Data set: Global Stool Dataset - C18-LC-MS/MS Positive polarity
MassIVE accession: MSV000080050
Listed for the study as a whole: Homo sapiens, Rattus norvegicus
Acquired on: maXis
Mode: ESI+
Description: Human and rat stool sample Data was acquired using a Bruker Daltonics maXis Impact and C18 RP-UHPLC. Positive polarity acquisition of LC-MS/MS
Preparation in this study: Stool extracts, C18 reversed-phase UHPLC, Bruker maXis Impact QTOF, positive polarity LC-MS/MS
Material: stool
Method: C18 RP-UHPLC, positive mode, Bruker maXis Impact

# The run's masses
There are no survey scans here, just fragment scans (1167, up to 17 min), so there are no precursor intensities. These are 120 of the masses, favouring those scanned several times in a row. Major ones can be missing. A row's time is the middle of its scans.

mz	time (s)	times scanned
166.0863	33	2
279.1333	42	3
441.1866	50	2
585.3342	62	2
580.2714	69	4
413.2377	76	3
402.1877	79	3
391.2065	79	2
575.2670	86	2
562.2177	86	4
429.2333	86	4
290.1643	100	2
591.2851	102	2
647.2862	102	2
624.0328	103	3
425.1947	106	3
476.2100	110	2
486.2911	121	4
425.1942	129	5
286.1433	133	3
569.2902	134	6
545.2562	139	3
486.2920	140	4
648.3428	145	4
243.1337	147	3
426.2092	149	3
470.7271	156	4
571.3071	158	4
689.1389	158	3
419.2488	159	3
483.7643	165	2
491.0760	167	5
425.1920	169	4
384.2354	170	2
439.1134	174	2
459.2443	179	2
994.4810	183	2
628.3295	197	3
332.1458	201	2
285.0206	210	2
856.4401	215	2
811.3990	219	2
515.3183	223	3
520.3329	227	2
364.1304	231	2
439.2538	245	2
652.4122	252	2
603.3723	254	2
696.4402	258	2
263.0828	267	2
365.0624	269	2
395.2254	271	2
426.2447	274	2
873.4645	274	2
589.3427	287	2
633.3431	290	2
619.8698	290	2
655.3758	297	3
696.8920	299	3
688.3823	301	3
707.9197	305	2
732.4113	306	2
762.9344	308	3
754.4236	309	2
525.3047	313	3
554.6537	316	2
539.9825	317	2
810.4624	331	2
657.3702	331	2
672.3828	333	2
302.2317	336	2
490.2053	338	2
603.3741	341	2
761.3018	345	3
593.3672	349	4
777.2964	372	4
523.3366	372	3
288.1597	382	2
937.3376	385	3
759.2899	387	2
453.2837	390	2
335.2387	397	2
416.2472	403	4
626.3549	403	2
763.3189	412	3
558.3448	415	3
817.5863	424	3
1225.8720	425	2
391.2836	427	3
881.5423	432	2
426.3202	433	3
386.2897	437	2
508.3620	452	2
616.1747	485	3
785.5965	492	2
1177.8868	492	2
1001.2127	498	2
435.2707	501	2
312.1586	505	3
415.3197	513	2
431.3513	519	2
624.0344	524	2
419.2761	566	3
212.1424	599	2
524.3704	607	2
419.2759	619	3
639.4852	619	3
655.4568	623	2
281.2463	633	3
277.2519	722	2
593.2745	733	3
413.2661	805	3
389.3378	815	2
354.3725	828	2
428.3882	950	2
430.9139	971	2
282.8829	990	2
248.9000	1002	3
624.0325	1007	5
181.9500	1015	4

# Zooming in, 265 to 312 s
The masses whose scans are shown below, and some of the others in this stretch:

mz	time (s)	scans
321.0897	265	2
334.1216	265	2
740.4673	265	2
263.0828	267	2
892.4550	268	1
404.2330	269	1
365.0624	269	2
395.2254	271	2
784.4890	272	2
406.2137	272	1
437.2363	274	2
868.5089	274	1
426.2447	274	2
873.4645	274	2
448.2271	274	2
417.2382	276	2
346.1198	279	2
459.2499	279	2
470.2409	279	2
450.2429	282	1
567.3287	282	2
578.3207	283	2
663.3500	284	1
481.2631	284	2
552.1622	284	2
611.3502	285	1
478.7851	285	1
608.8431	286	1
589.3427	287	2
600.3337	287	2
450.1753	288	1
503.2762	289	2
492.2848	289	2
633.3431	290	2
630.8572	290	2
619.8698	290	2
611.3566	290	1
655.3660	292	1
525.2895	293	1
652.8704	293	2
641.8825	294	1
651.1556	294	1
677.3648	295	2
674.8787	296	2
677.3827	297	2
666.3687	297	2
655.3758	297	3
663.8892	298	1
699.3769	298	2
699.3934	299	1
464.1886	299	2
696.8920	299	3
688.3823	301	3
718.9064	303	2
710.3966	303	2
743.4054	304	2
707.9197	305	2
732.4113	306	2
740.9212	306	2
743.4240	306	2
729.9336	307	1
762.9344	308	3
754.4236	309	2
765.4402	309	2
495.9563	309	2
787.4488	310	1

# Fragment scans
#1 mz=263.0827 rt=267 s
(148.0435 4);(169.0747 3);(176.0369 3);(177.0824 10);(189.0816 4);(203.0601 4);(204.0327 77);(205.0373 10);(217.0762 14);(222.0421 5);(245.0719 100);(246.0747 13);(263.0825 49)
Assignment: Ion C13H12FN2O3+, likely [M+H]+ of C13H11FN2O3; structure open. (p = 1.00). Likely class: Quinolines and derivatives.
Assigned peaks:
  263.0825 = precursor
  245.0719 = C13H10FN2O2+ (loss of H2O)
  217.0762 = C12H10FN2O+ (loss of CH2O2)
  204.0327 = C10H5FN2O2+•
  203.0601 = C11H8FN2O+ (loss of C2H4O2)
  189.0816 = C11H10FN2+ (loss of C2H2O3)
  177.0824 = C10H10FN2+ (loss of C3H2O3)
Candidates for C13H11FN2O3 [M+H]+, with the chance of each:
  Nc1cc2c(cc1F)c(=O)c(C(=O)O)cn2C1CC1 (0.38)
  other (0.62)

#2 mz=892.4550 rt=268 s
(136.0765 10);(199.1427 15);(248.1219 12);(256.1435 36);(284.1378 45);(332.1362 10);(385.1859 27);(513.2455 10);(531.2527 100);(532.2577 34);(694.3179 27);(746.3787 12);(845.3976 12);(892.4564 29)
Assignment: [M+H]+ of C44H61N9O11; probably CC(C)C(N)C(=O)NC(C(=O)NC(Cc1ccc(O)cc1)C(=O)N1CCCC1C(=O)NC(Cc1c[nH]c2ccccc12)C(=O)NC(C(=O)NC(CCC(N)=O)C(=O)O)C(C)O)C(C)C or a near isomer. (p = 0.74). Likely class: Polypeptides.
Assigned peaks:
  892.4564 = precursor
  845.3976 = C43H55N7O11+•
  284.1378 = C16H18N3O2+
  256.1435 = C15H18N3O+

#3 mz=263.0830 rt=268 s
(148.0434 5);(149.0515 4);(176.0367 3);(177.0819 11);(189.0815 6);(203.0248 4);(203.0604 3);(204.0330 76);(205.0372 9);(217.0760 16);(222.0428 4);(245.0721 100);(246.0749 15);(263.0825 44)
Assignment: Ion C13H12FN2O3+, likely [M+H]+ of C13H11FN2O3; structure open. (p = 1.00). Likely class: Quinolines and derivatives.
Assigned peaks:
  263.0825 = precursor
  245.0721 = C13H10FN2O2+ (loss of H2O)
  217.0760 = C12H10FN2O+ (loss of CH2O2)
  204.0330 = C10H5FN2O2+•
  189.0815 = C11H10FN2+ (loss of C2H2O3)
  177.0819 = C10H10FN2+ (loss of C3H2O3)
  149.0515 = C8H6FN2+
Candidates for C13H11FN2O3 [M+H]+, with the chance of each:
  Nc1cc2c(cc1F)c(=O)c(C(=O)O)cn2C1CC1 (0.38)
  other (0.62)

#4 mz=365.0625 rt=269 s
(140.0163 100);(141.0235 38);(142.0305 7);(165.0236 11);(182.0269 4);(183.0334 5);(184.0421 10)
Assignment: Ion C16H17N2O4S2+, likely [M+H]+ of C16H16N2O4S2; structure open. (p = 0.95). Likely class: Benzene and substituted derivatives.
Assigned peaks:
  184.0421 = C8H10NO2S+
  182.0269 = C8H8NO2S+
  165.0236 = C8H7NOS+•
  141.0235 = C6H7NOS+•
  140.0163 = C6H6NOS+

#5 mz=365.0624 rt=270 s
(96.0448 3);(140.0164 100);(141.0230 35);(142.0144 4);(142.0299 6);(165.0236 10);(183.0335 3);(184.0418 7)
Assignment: Ion C16H17N2O4S2+, likely [M+H]+ of C16H16N2O4S2; structure open. (p = 0.95). Likely class: Benzene and substituted derivatives.
Assigned peaks:
  184.0418 = C8H10NO2S+
  165.0236 = C8H7NOS+•
  140.0164 = C6H6NOS+

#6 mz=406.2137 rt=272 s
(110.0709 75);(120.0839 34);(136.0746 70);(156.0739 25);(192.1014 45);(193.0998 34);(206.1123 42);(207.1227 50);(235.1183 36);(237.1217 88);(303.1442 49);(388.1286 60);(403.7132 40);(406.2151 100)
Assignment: Fragments with one fitting formula: 110.0709 C5H8N3+.

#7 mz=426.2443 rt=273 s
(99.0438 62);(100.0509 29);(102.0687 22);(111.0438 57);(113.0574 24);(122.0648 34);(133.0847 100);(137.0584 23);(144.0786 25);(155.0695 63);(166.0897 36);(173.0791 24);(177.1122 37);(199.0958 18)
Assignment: Not annotated.

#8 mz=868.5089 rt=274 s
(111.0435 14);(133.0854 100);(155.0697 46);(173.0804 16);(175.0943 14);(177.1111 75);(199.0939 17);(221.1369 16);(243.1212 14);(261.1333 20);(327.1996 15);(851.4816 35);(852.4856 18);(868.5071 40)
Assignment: Precursor loses NH3 to 851.4816.

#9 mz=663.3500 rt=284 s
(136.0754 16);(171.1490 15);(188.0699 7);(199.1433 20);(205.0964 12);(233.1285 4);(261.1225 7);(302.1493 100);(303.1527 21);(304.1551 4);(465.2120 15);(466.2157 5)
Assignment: [M+H]+ of C35H46N6O7; probably Tynorphin, CC(C)C(N)C(=O)NC(C(=O)NC(Cc1ccc(O)cc1)C(=O)N1CCCC1C(=O)NC(Cc1c[nH]c2ccccc12)C(=O)O)C(C)C or a near isomer. (p = 0.75). Likely class: Polypeptides.
Assigned peaks:
  465.2120 = C25H29N4O5+
  302.1493 = C16H20N3O3+
  261.1225 = C14H17N2O3+
  233.1285 = C13H17N2O2+
  205.0964 = C11H13N2O2+
  199.1433 = C10H19N2O2+
  188.0699 = C11H10NO2+
  171.1490 = C9H19N2O+
  136.0754 = C8H10NO+

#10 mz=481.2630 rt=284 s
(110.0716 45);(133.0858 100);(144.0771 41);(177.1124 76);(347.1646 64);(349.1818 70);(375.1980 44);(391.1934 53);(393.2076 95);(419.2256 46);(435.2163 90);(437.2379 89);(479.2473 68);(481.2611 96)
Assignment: Tentative composition C20H42NaO11+. (p = 0.65).
Assigned peaks:
  481.2611 = precursor
  393.2076 = C16H34NaO9+ (loss of C4H8O2)
  375.1980 = C16H32NaO8+
  349.1818 = C14H30NaO8+
  177.1124 = C8H17O4+
  133.0858 = C6H13O3+
Candidates for C20H42O11 [M+Na]+, with the chance of each:
  decaethylene glycol, OCCOCCOCCOCCOCCOCCOCCOCCOCCOCCO (0.35)
  other (0.65)

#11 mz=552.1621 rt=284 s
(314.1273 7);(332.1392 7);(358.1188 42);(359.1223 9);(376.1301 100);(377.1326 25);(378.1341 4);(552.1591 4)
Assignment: Tentative composition C24H27FN3O11+. (p = 0.53).
Assigned peaks:
  552.1591 = precursor
  376.1301 = C18H19FN3O5+

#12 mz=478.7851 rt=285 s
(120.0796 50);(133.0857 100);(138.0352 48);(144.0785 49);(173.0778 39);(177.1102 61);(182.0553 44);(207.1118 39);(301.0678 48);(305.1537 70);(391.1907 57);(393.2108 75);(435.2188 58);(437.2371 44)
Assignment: Fragments with one fitting formula: 133.0857 C6H13O3+, 120.0796 C8H10N+.

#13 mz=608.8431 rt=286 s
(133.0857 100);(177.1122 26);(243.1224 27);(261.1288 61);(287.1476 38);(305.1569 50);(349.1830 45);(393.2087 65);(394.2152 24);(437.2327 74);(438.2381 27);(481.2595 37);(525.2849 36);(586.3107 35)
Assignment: Fragments with one fitting formula: 133.0857 C6H13O3+.

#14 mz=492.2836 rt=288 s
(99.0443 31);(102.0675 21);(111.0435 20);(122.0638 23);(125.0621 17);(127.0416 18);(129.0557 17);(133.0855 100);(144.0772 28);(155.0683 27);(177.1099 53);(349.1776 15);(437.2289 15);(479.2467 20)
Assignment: Fragments with one fitting formula: 99.0443 C5H7O2+.

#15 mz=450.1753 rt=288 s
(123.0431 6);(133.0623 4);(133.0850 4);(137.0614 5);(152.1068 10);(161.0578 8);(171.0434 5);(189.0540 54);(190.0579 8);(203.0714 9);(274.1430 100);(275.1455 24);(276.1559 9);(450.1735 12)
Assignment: Ion C22H28NO9+, likely [M+H]+ of C22H27NO9; structure open. (p = 0.95). Likely class: Organooxygen compounds.
Assigned peaks:
  450.1735 = precursor
  274.1430 = C16H20NO3+
  189.0540 = C11H9O3+
  171.0434 = C11H7O2+
  152.1068 = C9H14NO+
  133.0850 = C6H13O3+
  123.0431 = C7H7O2+
Candidates for C22H27NO9 [M+H]+, with the chance of each:
  O=C(O)C1OC(Oc2cc(C=CC=CC(=O)N3CCCCC3)ccc2O)C(O)C(O)C1O (0.17)
  O=C(O)C1OC(Oc2ccc(C=CC=CC(=O)N3CCCCC3)cc2O)C(O)C(O)C1O (in silico) (0.06)
  other (0.77)

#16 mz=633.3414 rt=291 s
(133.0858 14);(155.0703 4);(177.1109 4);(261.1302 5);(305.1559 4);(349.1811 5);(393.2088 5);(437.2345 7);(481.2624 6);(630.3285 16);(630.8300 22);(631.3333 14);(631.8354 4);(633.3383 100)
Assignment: Fragments with one fitting formula: 155.0703 C8H11O3+, 133.0858 C6H13O3+.

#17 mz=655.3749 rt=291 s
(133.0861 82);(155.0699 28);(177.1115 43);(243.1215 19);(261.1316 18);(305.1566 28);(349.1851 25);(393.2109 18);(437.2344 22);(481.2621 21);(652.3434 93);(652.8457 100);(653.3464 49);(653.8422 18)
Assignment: Fragments with one fitting formula: 133.0861 C6H13O3+.

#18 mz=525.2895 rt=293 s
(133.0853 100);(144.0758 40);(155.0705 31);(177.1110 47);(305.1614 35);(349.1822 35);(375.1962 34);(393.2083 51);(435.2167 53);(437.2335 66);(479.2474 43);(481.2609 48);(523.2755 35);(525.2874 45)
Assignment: [M+Na]+ of C22H46O12, probably undecaethylene glycol, OCCOCCOCCOCCOCCOCCOCCOCCOCCOCCOCCO. (p = 0.82).
Assigned peaks:
  525.2874 = precursor
  479.2474 = C20H40NaO11+ (loss of C2H6O)
  437.2335 = C18H38NaO10+ (loss of C4H8O2)
  435.2167 = C18H36NaO10+ (loss of C4H10O2)
  393.2083 = C16H34NaO9+
  375.1962 = C16H32NaO8+
  349.1822 = C14H30NaO8+
  177.1110 = C8H17O4+
  155.0705 = C8H11O3+
  133.0853 = C6H13O3+
Candidates for C22H46O12 [M+Na]+, with the chance of each:
  undecaethylene glycol, OCCOCCOCCOCCOCCOCCOCCOCCOCCOCCOCCO (0.82)
  other (0.18)

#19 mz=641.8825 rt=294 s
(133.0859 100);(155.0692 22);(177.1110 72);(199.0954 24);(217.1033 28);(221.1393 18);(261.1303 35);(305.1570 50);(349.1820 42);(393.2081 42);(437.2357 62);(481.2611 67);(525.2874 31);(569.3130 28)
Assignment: Fragments with one fitting formula: 133.0859 C6H13O3+.

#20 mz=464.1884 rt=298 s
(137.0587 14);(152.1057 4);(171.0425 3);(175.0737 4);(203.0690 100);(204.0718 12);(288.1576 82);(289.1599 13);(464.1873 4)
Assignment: Ion C23H30NO9+, likely [M+H]+ of C23H29NO9; structure open. (p = 0.97). Likely class: Organooxygen compounds.
Assigned peaks:
  464.1873 = precursor
  288.1576 = C17H22NO3+
  203.0690 = C12H11O3+
  152.1057 = C9H14NO+
  137.0587 = C8H9O2+
Candidates for C23H29NO9 [M+H]+, with the chance of each:
  COc1cc(C=CC=CC(=O)N2CCCCC2)ccc1OC1OC(C(=O)O)C(O)C(O)C1O (in silico) (0.21)
  COc1ccc(C=CC=CC(=O)N2CCCCC2)cc1OC1OC(C(=O)O)C(O)C(O)C1O (in silico) (0.03)
  other (0.76)

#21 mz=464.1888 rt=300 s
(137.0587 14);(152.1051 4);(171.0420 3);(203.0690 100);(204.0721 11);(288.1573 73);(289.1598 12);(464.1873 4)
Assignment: Ion C23H30NO9+, likely [M+H]+ of C23H29NO9; structure open. (p = 0.97). Likely class: Organooxygen compounds.
Assigned peaks:
  464.1873 = precursor
  288.1573 = C17H22NO3+
  203.0690 = C12H11O3+
  137.0587 = C8H9O2+
Candidates for C23H29NO9 [M+H]+, with the chance of each:
  COc1cc(C=CC=CC(=O)N2CCCCC2)ccc1OC1OC(C(=O)O)C(O)C(O)C1O (in silico) (0.21)
  COc1ccc(C=CC=CC(=O)N2CCCCC2)cc1OC1OC(C(=O)O)C(O)C(O)C1O (in silico) (0.03)
  other (0.76)

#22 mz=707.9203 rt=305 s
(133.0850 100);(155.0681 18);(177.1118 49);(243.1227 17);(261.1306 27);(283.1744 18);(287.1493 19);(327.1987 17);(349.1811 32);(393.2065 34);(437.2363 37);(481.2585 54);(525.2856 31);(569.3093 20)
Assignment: No annotation.

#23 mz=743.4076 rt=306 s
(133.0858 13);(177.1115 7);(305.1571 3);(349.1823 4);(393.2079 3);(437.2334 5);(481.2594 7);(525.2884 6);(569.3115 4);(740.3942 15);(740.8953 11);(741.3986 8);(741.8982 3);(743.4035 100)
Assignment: Fragments with one fitting formula: 133.0858 C6H13O3+.

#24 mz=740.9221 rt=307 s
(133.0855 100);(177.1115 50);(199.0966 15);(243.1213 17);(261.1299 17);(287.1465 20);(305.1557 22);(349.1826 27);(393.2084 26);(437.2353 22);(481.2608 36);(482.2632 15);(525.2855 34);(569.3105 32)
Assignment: No annotation.

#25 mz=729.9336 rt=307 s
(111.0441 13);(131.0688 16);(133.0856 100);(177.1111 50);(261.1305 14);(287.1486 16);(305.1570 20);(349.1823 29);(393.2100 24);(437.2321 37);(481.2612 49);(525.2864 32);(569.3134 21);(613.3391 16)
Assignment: Fragments with one fitting formula: 111.0441 C6H7O2+.

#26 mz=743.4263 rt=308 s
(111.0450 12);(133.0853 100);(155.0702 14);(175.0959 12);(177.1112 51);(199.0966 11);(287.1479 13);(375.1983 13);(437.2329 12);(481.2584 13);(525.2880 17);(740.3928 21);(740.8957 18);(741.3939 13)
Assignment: Fragments with one fitting formula: 155.0702 C8H11O3+.

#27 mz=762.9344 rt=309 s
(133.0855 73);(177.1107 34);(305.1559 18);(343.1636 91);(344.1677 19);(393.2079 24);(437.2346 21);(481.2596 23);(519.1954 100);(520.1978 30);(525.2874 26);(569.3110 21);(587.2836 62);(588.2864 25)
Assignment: No confident match or formula.

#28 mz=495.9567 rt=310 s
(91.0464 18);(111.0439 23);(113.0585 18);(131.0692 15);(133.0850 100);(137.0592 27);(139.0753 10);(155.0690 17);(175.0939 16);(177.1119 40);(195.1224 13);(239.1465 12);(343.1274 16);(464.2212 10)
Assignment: Fragments with one fitting formula: 111.0439 C6H7O2+.

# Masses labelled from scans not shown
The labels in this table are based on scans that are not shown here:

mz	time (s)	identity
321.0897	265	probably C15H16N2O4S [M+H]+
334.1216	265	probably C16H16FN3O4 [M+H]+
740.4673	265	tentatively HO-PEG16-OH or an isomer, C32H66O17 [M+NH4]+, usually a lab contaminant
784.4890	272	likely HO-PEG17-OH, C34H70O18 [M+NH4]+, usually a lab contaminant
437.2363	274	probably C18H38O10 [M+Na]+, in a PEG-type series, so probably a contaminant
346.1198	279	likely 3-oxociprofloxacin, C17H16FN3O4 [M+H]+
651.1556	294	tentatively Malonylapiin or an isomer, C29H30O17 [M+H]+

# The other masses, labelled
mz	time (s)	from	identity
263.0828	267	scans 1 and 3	probably C13H11FN2O3 [M+H]+
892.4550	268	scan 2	likely CC(C)C(N)C(=O)NC(C(=O)NC(Cc1ccc(O)cc1)C(=O)N1CCCC1C(=O)NC(Cc1c[nH]c2ccccc12)C(=O)NC(C(=O)NC(CCC(N)=O)C(=O)O)C(C)O)C(C)C or an isomer, C44H61N9O11 [M+H]+
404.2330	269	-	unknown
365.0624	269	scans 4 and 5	probably C16H16N2O4S2 [M+H]+
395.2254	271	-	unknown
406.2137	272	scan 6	unknown
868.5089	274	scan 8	unknown
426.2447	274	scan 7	unknown
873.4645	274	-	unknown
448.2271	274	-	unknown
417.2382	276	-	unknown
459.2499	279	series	probably an ethoxylated polymer, in a series 44.026 Da apart in neutral mass
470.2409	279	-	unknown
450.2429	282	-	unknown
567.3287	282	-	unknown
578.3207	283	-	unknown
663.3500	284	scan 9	likely Tynorphin or an isomer, C35H46N6O7 [M+H]+
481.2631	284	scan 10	tentatively C20H42NaO11+, in a PEG-type series, so probably a contaminant
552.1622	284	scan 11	tentatively C24H27FN3O11+
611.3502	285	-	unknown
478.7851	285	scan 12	unknown
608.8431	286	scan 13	unknown
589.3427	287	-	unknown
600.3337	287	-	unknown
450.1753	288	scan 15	probably C22H27NO9 [M+H]+
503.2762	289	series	probably an ethoxylated polymer, in a series 44.026 Da apart in neutral mass
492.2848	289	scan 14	unknown
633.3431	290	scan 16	unknown
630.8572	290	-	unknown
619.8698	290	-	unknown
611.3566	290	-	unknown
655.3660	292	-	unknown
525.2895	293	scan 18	likely undecaethylene glycol, C22H46O12 [M+Na]+, usually a lab contaminant
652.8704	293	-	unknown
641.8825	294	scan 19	unknown
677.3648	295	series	probably an ethoxylated polymer, in a series 44.026 Da apart in neutral mass
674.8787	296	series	probably an ethoxylated polymer, in a series 44.026 Da apart in neutral mass
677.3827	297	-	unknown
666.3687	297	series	probably an ethoxylated polymer, in a series 44.026 Da apart in neutral mass
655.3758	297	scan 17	unknown
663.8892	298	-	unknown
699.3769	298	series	probably an ethoxylated polymer, in a series 44.026 Da apart in neutral mass
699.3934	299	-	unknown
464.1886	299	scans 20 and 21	probably C23H29NO9 [M+H]+
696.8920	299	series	probably an ethoxylated polymer, in a series 44.026 Da apart in neutral mass
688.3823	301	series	probably an ethoxylated polymer, in a series 44.026 Da apart in neutral mass
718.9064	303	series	probably an ethoxylated polymer, in a series 44.026 Da apart in neutral mass
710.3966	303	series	probably an ethoxylated polymer, in a series 44.026 Da apart in neutral mass
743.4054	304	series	probably an ethoxylated polymer, in a series 44.026 Da apart in neutral mass
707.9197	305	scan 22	unknown
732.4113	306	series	probably an ethoxylated polymer, in a series 44.026 Da apart in neutral mass
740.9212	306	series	probably an ethoxylated polymer, in a series 44.026 Da apart in neutral mass
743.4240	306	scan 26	unknown
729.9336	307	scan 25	unknown
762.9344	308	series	probably an ethoxylated polymer, in a series 44.026 Da apart in neutral mass
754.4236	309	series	probably an ethoxylated polymer, in a series 44.026 Da apart in neutral mass
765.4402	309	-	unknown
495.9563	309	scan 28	unknown
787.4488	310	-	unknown